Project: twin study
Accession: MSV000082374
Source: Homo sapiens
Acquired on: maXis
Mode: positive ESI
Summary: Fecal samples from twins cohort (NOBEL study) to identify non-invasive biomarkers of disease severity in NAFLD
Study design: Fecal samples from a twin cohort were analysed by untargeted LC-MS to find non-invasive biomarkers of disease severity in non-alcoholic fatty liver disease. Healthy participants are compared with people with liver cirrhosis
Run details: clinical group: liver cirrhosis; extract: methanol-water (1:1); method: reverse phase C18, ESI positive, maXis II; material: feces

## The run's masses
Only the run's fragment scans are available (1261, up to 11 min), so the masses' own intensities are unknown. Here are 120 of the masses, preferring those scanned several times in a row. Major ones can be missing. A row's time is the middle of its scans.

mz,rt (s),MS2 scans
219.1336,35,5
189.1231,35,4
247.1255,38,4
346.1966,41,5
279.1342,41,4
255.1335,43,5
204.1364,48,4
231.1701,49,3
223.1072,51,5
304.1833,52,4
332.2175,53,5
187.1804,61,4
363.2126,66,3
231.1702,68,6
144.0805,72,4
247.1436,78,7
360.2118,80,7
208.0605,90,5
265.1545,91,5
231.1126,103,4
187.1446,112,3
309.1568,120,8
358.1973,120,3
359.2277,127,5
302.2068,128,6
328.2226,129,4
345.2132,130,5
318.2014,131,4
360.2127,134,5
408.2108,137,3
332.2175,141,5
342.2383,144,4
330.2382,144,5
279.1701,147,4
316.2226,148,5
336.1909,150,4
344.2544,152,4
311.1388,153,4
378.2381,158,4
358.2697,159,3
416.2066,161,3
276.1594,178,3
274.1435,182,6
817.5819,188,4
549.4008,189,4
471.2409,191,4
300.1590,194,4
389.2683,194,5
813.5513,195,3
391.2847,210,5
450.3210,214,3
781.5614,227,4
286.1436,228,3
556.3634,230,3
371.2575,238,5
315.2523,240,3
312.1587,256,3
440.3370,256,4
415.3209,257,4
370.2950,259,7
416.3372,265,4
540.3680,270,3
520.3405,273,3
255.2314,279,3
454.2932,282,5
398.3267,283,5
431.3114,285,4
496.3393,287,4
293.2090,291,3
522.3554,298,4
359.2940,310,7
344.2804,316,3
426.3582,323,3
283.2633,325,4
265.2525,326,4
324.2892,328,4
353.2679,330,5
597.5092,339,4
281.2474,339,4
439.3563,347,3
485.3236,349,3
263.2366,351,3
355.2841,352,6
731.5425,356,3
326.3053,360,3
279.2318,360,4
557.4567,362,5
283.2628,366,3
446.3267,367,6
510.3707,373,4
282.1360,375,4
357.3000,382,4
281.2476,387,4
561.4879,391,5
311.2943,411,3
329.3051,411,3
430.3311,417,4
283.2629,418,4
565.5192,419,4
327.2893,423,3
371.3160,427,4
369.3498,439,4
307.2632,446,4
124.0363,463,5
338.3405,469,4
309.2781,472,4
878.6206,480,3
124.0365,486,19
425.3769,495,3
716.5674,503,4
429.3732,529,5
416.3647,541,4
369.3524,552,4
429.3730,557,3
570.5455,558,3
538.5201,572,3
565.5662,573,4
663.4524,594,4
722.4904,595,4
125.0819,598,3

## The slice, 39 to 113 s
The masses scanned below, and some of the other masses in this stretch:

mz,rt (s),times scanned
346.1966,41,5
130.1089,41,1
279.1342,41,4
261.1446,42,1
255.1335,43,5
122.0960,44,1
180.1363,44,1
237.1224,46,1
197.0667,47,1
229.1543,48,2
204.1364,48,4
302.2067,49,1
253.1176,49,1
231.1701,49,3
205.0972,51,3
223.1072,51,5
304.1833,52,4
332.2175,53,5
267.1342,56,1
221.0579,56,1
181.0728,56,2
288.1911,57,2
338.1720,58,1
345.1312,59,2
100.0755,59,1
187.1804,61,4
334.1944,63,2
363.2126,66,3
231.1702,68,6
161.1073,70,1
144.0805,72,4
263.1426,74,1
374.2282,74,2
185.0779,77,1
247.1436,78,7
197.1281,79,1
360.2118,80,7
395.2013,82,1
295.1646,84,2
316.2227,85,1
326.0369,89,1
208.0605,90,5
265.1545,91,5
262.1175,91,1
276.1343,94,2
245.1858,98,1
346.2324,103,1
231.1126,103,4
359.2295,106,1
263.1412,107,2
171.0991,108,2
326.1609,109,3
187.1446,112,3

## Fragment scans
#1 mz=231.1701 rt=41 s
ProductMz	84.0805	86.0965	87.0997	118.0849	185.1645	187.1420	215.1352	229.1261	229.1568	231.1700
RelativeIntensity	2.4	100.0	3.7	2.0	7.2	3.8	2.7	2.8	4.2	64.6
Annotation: Likely ValylIsoleucine, CCC(C)C(NC(=O)C(N)C(C)C)C(=O)O or a close isomer (C11H22N2O3, [M+H]+). Class: Carboxylic acids and derivatives. This scan alone may not settle the call.
Annotated peaks: 231.1700: precursor; 185.1645: C10H21N2O+ (loss of CH2O2); 86.0965: C5H12N+

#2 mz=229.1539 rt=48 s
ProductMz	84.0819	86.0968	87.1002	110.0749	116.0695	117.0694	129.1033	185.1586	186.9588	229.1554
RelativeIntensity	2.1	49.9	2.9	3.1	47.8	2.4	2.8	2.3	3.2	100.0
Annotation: Likely formula C11H20N2O3 ([M+H]+, ion C11H21N2O3+). Class: Carboxylic acids and derivatives. This scan alone may not settle the call.
Candidates for C11H20N2O3 [M+H]+, with the chance of each: H-Ile-Pro-OH, CCC(C)C(N)C(=O)N1CCCC1C(=O)O: 0.17; Leucylproline, CC(C)CC(N)C(=O)N1CCCC1C(=O)O: 0.13; something else: 0.70
Annotated peaks: 229.1554: precursor; 117.0694: C9H9+; 116.0695: C5H10NO2+; 86.0968: C5H12N+

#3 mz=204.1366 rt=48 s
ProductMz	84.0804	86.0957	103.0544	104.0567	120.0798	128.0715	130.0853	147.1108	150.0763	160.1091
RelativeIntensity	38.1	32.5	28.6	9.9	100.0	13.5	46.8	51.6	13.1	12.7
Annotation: Fragments with one fitting formula: 120.0798 C8H10N+, 103.0544 C8H7+, 86.0957 C5H12N+, 84.0804 C5H10N+. Formula: undetermined. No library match.

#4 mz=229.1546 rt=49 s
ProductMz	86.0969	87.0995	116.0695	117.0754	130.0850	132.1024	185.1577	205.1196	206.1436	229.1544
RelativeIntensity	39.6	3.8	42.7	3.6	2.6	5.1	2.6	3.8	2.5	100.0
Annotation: Likely formula C11H20N2O3 ([M+H]+, ion C11H21N2O3+). Class: Carboxylic acids and derivatives. This scan alone may not settle the call.
Candidates for C11H20N2O3 [M+H]+, with the chance of each: Leucylproline, CC(C)CC(N)C(=O)N1CCCC1C(=O)O: 0.07; H-Ile-Pro-OH, CCC(C)C(N)C(=O)N1CCCC1C(=O)O: 0.04; something else: 0.89
Annotated peaks: 229.1544: precursor; 132.1024: C6H14NO2+ (loss of C5H7NO); 130.0850: C6H12NO2+ (loss of C5H9NO); 116.0695: C5H10NO2+; 86.0969: C5H12N+

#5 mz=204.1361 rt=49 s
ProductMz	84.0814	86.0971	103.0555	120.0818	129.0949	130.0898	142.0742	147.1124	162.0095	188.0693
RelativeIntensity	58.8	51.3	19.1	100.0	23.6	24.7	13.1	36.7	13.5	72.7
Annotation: Fragments with one fitting formula: 86.0971 C5H12N+, 84.0814 C5H10N+. Formula: undetermined. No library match.

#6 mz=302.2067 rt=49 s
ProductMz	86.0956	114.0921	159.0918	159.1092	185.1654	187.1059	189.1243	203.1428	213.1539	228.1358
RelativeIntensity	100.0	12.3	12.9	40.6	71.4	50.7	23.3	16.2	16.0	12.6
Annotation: Tentative composition C14H28N3O4+. The call may need more than this one scan.

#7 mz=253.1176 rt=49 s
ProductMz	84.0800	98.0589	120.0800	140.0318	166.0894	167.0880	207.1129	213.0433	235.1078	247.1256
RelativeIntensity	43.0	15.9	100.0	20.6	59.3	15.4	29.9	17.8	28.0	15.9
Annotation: Likely Ser-phe, NC(CO)C(=O)NC(Cc1ccccc1)C(=O)O or a close isomer (C12H16N2O4, [M+H]+).

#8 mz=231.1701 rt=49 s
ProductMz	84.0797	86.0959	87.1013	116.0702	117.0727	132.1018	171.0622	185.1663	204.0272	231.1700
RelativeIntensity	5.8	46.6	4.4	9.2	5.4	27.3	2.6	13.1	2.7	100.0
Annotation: Likely formula C11H22N2O3 ([M+H]+, ion C11H23N2O3+). Class: Carboxylic acids and derivatives.
Candidates for C11H22N2O3 [M+H]+, with the chance of each: Valylleucine, CC(C)CC(NC(=O)C(N)C(C)C)C(=O)O: 0.07; ValylIsoleucine, CCC(C)C(NC(=O)C(N)C(C)C)C(=O)O: 0.07; Leucylvaline, CC(C)CC(N)C(=O)NC(C(=O)O)C(C)C: 0.05; CCCCNCC(=O)NC(C(=O)O)C(C)C: 0.03; 2-(5-aminopentanoylamino)-4-methylpentanoic acid, CC(C)CC(NC(=O)CCCCN)C(=O)O: 0.03; something else: 0.75
Annotated peaks: 231.1700: precursor; 132.1018: C6H14NO2+ (loss of C5H9NO); 116.0702: C5H10NO2+; 86.0959: C5H12N+; 84.0797: C5H10N+

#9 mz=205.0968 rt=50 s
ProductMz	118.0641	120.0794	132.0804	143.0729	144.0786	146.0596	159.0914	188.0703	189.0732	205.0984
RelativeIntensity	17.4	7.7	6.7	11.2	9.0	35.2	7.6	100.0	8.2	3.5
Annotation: Tryptophan, C11H12N2O2, [M+H]+, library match (level 2). SMILES NC(Cc1c[nH]c2ccccc12)C(=O)O The isomer O=C(O)CNCc1c[nH]c2ccccc12 fits about as well. Compound class: Indoles and derivatives.
Annotated peaks: 205.0984: precursor; 188.0703: C11H10NO2+ (loss of NH3); 159.0914: C10H11N2+ (loss of CH2O2); 146.0596: C9H8NO+ (loss of C2H5NO); 143.0729: C10H9N+•; 132.0804: C9H10N+ (loss of C2H3NO2); 118.0641: C8H8N+ (loss of C3H5NO2)

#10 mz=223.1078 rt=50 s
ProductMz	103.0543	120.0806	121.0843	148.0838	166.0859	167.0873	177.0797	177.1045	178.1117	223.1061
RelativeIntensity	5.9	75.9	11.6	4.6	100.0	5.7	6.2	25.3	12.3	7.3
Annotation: Tentatively Glycyl-phenylalanine, NCC(=O)NC(Cc1ccccc1)C(=O)O or a related isomer (C11H14N2O3, [M+H]+). Class: Carboxylic acids and derivatives. This scan alone may not settle the call.
Annotated peaks: 223.1061: precursor; 166.0859: C9H12NO2+ (loss of C2H3NO); 120.0806: C8H10N+; 103.0543: C8H7+

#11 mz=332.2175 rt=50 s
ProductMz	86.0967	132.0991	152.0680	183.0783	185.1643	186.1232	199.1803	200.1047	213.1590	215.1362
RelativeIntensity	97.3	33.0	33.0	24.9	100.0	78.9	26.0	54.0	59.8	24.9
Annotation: Tentative composition C15H30N3O5+.
Candidates for C15H29N3O5 [M+H]+, with the chance of each: Leu-Val-Thr, CC(C)CC(N)C(=O)NC(C(=O)NC(C(=O)O)C(C)O)C(C)C: 0.05; Leu-Ser-Leu, CC(C)CC(N)C(=O)NC(CO)C(=O)NC(CC(C)C)C(=O)O: 0.05; Ile-Ser-Ile, CCC(C)C(N)C(=O)NC(CO)C(=O)NC(C(=O)O)C(C)CC: 0.04; something else: 0.86
Annotated peaks: 213.1590: C11H21N2O2+; 199.1803: C11H23N2O+; 186.1232: C8H16N3O2+; 185.1643: C10H21N2O+; 86.0967: C5H12N+

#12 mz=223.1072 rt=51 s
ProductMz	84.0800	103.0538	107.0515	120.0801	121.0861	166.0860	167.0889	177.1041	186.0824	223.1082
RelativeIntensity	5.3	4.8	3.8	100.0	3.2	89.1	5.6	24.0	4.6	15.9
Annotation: C11H14N2O3, seen as [M+H]+. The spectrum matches Glycyl-L-phenylalanine, C(=O)(O)C(Cc1ccccc1)NC(=O)CN (MSI level 2). Class: Organic acids and derivatives / Carboxylic acids and derivatives.
Annotated peaks: 223.1082: precursor; 166.0860: C9H12NO2+ (piece *NC(Cc1ccccc1)C(=O)O); 120.0801: C8H10N+ phenylalanine immonium; 103.0538: C8H7+

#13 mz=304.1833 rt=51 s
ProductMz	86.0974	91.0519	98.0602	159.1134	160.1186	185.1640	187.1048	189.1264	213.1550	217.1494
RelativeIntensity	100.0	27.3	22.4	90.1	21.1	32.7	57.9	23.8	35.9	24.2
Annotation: Fragments with one fitting formula: 98.0602 C5H8NO+. Formula: undetermined. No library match.

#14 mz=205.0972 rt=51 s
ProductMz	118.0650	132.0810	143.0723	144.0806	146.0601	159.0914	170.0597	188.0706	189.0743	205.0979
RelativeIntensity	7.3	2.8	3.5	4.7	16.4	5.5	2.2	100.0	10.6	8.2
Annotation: C11H12N2O2, seen as [M+H]+. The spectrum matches Tryptophan, NC(Cc1c[nH]c2ccccc12)C(=O)O (MSI level 2). Ambiguous: O=C(O)CNCc1c[nH]c2ccccc12 fits too. Belongs to Indoles and derivatives.
Annotated peaks: 205.0979: precursor; 188.0706: C11H10NO2+ (loss of NH3); 170.0597: C11H8NO+ (loss of H2O + NH3); 159.0914: C10H11N2+ (loss of CH2O2); 146.0601: C9H8NO+ (loss of C2H5NO); 144.0806: C10H10N+ (loss of CH3NO2); 132.0810: C9H10N+ (loss of C2H3NO2); 118.0650: C8H8N+ (loss of C3H5NO2)

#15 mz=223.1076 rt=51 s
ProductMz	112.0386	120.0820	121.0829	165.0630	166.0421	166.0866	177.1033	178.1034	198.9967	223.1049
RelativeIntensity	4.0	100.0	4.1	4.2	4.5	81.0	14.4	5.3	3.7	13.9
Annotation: C11H14N2O3, seen as [M+H]+. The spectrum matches Glycyl-L-phenylalanine, NCC(=O)NC(Cc1ccccc1)C(=O)O (MSI level 2). Compound class: Organic acids and derivatives / Carboxylic acids and derivatives.
Annotated peaks: 223.1049: precursor; 166.0866: C9H12NO2+ (piece *NC(Cc1ccccc1)C(=O)O)

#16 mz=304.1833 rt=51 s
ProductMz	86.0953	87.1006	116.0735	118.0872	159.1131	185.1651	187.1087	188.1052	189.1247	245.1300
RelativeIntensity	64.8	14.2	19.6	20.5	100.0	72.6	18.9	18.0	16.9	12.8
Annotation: Fragments with one fitting formula: 86.0953 C5H12N+. Formula: undetermined. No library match.

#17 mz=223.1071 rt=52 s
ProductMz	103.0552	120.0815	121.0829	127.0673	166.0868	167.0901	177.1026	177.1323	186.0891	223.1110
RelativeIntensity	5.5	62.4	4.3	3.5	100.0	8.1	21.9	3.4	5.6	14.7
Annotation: The ion is C11H15N2O3+. This scan alone may not settle the call.

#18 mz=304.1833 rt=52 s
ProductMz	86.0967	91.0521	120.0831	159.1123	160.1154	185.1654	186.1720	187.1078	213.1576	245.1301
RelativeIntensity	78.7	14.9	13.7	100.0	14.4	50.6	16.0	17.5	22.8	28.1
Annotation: Fragments with one fitting formula: 86.0967 C5H12N+. Formula: undetermined. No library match.

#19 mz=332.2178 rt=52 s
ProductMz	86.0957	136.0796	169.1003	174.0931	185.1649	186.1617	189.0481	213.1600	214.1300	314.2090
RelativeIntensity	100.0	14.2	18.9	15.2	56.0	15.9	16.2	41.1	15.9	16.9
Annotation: Tentative composition C15H30N3O5+.
Candidates for C15H29N3O5 [M+H]+, with the chance of each: Marimastat, CNC(=O)C(NC(=O)C(CC(C)C)C(O)C(=O)NO)C(C)(C)C: 0.27; Ile-Ser-Ile, CCC(C)C(N)C(=O)NC(CO)C(=O)NC(C(=O)O)C(C)CC: 0.05; Leu-Val-Thr, CC(C)CC(N)C(=O)NC(C(=O)NC(C(=O)O)C(C)O)C(C)C: 0.05; Val-Leu-Thr, CC(C)CC(NC(=O)C(N)C(C)C)C(=O)NC(C(=O)O)C(C)O: 0.03; something else: 0.60
Annotated peaks: 213.1600: C11H21N2O2+; 185.1649: C10H21N2O+; 169.1003: C13H13+; 86.0957: C5H12N+

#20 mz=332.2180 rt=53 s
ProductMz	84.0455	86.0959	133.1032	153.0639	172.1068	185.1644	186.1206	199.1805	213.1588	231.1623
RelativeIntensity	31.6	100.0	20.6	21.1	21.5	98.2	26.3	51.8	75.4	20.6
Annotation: Tentative composition C15H30N3O5+.
Candidates for C15H29N3O5 [M+H]+, with the chance of each: Ile-Leu-Ser, CCC(C)C(N)C(=O)NC(CC(C)C)C(=O)NC(CO)C(=O)O: 0.10; Leu-Val-Thr, CC(C)CC(N)C(=O)NC(C(=O)NC(C(=O)O)C(C)O)C(C)C: 0.08; Marimastat, CNC(=O)C(NC(=O)C(CC(C)C)C(O)C(=O)NO)C(C)(C)C: 0.06; Ile-Val-Thr, CCC(C)C(N)C(=O)NC(C(=O)NC(C(=O)O)C(C)O)C(C)C: 0.04; something else: 0.72
Annotated peaks: 213.1588: C11H21N2O2+; 199.1805: C11H23N2O+; 185.1644: C10H21N2O+; 172.1068: C7H14N3O2+; 86.0959: C5H12N+

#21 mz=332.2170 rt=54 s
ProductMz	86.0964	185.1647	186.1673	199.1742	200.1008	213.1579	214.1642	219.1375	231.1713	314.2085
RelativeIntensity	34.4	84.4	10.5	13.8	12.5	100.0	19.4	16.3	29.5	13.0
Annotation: Tentative composition C15H30N3O5+. This scan alone may not settle the call.

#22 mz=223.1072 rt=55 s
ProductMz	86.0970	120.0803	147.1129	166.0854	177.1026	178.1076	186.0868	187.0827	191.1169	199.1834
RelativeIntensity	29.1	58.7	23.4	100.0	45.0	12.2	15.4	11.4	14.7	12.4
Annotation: Tentatively Glycyl-phenylalanine, NCC(=O)NC(Cc1ccccc1)C(=O)O or a related isomer (C11H14N2O3, [M+H]+). Class: Carboxylic acids and derivatives.
Annotated peaks: 177.1026: C10H13N2O+ (loss of CH2O2); 166.0854: C9H12NO2+ (loss of C2H3NO); 120.0803: C8H10N+; 86.0970: C5H12N+

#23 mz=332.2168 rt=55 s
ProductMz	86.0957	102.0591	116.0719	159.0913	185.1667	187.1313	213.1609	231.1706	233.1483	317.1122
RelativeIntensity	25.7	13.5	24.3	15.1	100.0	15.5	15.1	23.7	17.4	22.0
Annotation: Tentative composition C15H30N3O5+. This scan alone may not settle the call.

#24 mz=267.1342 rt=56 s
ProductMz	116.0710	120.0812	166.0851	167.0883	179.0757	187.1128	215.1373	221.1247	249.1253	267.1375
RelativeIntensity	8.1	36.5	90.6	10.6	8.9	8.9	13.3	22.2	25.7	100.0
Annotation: Tentative formulas, best first: C13H19N2O4+ 0.55. Top candidate: [M+H]+ of C13H18N2O4. Assuming C13H19N2O4+: fragment formulas: 166.0851 C9H12NO2+, 120.0812 C8H10N+, 116.0710 C5H10NO2+. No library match.

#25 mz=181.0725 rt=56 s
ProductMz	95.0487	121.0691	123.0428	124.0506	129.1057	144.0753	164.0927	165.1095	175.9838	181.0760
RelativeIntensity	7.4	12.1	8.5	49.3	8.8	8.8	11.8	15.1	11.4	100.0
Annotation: Formula: undetermined. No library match.

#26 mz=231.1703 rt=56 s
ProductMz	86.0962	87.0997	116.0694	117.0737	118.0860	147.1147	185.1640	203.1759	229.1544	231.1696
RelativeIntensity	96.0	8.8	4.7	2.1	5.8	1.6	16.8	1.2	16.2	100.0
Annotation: The ion is C11H23N2O3+. Class: Carboxylic acids and derivatives.
Annotated peaks: 231.1696: precursor; 185.1640: C10H21N2O+ (loss of CH2O2); 118.0860: C5H12NO2+; 116.0694: C5H10NO2+; 86.0962: C5H12N+

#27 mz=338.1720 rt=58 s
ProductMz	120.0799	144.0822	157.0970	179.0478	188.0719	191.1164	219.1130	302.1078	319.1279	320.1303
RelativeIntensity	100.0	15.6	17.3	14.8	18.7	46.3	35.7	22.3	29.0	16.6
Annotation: Fragments with one fitting formula: 120.0799 C8H10N+. Formula: undetermined. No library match.

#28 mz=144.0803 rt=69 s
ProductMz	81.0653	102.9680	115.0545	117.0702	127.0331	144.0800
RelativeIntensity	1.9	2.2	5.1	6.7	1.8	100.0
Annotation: The ion is C10H10N+.
Annotated peaks: 144.0800: precursor; 117.0702: C9H9+ (loss of HCN); 115.0545: C9H7+ (loss of CH3N)

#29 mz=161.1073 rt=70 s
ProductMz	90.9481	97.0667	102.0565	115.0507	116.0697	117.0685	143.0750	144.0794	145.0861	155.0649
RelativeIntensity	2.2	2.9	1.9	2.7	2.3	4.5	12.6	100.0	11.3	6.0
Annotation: Tentatively Tryptamine, NCCc1c[nH]c2ccccc12 or a related isomer (C10H12N2, [M+H]+). Class: Indoles and derivatives. This scan alone may not settle the call.
Candidates for C10H12N2 [M+H]+, with the chance of each: Tryptamine, NCCc1c[nH]c2ccccc12: 0.43; something else: 0.57
Annotated peaks: 144.0794: C10H10N+ (loss of NH3)

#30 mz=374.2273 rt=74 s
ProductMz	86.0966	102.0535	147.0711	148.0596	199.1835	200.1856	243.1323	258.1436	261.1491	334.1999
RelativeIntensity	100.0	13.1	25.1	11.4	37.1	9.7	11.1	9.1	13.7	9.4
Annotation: The ion is C17H32N3O6+.
Candidates for C17H31N3O6 [M+H]+, with the chance of each: Leu-Leu-Glu, CC(C)CC(N)C(=O)NC(CC(C)C)C(=O)NC(CCC(=O)O)C(=O)O: 0.21; Ile-Ile-Glu, CCC(C)C(N)C(=O)NC(C(=O)NC(CCC(=O)O)C(=O)O)C(C)CC: 0.20; Ile-Leu-Glu, CCC(C)C(N)C(=O)NC(CC(C)C)C(=O)NC(CCC(=O)O)C(=O)O: 0.10; Leu-Ile-Glu, CCC(C)C(NC(=O)C(N)CC(C)C)C(=O)NC(CCC(=O)O)C(=O)O: 0.07; something else: 0.42
Annotated peaks: 261.1491: C16H21O3+; 258.1436: C11H20N3O4+; 243.1323: C11H19N2O4+; 148.0596: C5H10NO4+; 86.0966: C5H12N+

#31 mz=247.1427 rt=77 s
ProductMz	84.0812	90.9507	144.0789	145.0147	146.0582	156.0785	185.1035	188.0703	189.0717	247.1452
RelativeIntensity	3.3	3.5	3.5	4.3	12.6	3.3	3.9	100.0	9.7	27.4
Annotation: The ion is C14H19N2O2+. This scan alone may not settle the call.
Annotated peaks: 247.1452: precursor; 188.0703: C11H10NO2+ (loss of C3H9N)

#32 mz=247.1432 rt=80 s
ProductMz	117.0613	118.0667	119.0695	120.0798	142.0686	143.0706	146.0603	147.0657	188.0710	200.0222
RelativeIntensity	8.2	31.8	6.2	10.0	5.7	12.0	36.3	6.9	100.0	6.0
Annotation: The ion is C14H19N2O2+.
Annotated peaks: 188.0710: C11H10NO2+ (loss of C3H9N); 146.0603: C9H8NO+; 120.0798: C8H10N+

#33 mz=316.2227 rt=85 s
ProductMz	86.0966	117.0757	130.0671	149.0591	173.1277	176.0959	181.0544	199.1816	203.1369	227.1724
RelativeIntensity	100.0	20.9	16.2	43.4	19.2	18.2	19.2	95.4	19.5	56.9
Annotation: Fragments with one fitting formula: 86.0966 C5H12N+. Formula: undetermined. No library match.

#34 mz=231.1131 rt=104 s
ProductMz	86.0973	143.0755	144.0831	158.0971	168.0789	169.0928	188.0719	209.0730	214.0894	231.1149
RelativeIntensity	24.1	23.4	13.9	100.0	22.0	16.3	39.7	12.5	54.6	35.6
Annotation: Likely formula C13H14N2O2 ([M+H]+, ion C13H15N2O2+).

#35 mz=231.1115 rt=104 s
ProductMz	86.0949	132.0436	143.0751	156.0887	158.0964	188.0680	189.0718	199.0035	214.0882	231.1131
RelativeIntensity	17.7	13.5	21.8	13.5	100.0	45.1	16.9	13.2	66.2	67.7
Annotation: Tentative composition C13H15N2O2+.

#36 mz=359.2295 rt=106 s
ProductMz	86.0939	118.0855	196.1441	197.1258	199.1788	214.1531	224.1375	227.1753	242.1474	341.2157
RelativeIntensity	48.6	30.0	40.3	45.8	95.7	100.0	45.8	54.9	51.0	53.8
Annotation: Fragments with one fitting formula: 118.0855 C5H12NO2+. Formula: undetermined. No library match.

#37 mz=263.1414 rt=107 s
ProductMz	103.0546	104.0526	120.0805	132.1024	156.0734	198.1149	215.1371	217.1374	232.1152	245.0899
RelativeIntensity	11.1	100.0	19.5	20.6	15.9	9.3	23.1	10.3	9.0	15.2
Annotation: Likely formula C11H22N2O3S ([M+H]+, ion C11H23N2O3S+). Class: Carboxylic acids and derivatives.
Candidates for C11H22N2O3S [M+H]+, with the chance of each: methionylisoleucine, CCC(C)C(NC(=O)C(N)CCSC)C(=O)O: 0.37; Met-Leu, CSCCC(N)C(=O)NC(CC(C)C)C(=O)O: 0.05; something else: 0.58
Annotated peaks: 217.1374: C10H21N2OS+ (loss of CH2O2); 132.1024: C6H14NO2+; 120.0805: C8H10N+; 104.0526: C4H10NS+; 103.0546: C8H7+

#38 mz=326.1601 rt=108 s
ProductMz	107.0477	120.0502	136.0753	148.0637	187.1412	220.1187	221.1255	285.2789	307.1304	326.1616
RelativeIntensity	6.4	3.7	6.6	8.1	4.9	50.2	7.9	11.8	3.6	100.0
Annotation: Formula: undetermined. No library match.

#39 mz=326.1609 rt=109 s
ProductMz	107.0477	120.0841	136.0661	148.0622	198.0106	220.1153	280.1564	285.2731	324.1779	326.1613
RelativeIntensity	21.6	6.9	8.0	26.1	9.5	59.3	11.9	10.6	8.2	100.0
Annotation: Formula: undetermined. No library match.

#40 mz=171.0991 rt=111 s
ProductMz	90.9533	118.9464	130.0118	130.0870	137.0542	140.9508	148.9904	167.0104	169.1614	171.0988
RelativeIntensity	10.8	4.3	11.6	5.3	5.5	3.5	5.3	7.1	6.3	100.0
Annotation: Tentative composition C7H16NaO3+. This scan alone may not settle the call.

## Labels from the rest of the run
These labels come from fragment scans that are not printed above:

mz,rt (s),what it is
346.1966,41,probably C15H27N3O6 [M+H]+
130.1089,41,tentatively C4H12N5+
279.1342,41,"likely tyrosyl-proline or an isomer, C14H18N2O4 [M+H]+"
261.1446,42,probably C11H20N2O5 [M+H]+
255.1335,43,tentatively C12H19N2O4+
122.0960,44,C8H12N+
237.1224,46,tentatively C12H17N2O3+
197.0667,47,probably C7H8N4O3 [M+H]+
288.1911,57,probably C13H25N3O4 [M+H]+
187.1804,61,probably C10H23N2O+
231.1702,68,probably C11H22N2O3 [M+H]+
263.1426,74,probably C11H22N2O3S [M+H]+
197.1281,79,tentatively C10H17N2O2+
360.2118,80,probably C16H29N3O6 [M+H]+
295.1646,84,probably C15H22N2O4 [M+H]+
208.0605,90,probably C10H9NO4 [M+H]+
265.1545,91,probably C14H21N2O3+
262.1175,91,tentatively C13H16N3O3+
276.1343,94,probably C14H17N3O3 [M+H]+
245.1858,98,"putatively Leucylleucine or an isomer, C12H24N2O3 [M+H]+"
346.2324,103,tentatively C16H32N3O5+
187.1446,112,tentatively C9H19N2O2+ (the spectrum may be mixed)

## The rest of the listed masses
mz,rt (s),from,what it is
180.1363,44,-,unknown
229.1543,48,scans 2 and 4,probably C11H20N2O3 [M+H]+
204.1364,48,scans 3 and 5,unknown
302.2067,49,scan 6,tentatively C14H28N3O4+
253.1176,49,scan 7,"likely Ser-phe or an isomer, C12H16N2O4 [M+H]+"
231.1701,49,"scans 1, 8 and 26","likely ValylIsoleucine or an isomer, C11H22N2O3 [M+H]+"
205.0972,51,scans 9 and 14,"putatively Tryptophan or an isomer, C11H12N2O2 [M+H]+"
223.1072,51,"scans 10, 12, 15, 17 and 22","putatively Glycyl-L-phenylalanine, C11H14N2O3 [M+H]+"
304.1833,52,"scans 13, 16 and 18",unknown
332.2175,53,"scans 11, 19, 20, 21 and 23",tentatively C15H30N3O5+
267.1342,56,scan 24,unknown
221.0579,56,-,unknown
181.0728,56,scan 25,unknown
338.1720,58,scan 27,unknown
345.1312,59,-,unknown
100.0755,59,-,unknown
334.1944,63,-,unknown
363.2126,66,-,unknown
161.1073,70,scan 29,"tentatively Tryptamine or an isomer, C10H12N2 [M+H]+"
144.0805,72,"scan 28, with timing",probably [M+H-NH3]+ of the molecule that gives 161.1073 (tentatively Tryptamine or an isomer)
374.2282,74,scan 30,C17H32N3O6+
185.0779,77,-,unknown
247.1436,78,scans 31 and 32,probably C14H19N2O2+
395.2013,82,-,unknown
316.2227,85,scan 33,unknown
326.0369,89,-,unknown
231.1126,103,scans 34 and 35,probably C13H14N2O2 [M+H]+
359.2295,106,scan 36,unknown
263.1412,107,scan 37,probably C11H22N2O3S [M+H]+
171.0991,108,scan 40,tentatively C7H16NaO3+
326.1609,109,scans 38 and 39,unknown

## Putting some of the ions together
- At 70 s, 2 masses probably come from one molecule, tentatively Tryptamine or an isomer (C10H12N2): 161.1073 [M+H]+ and 144.0805 [M+H-NH3]+.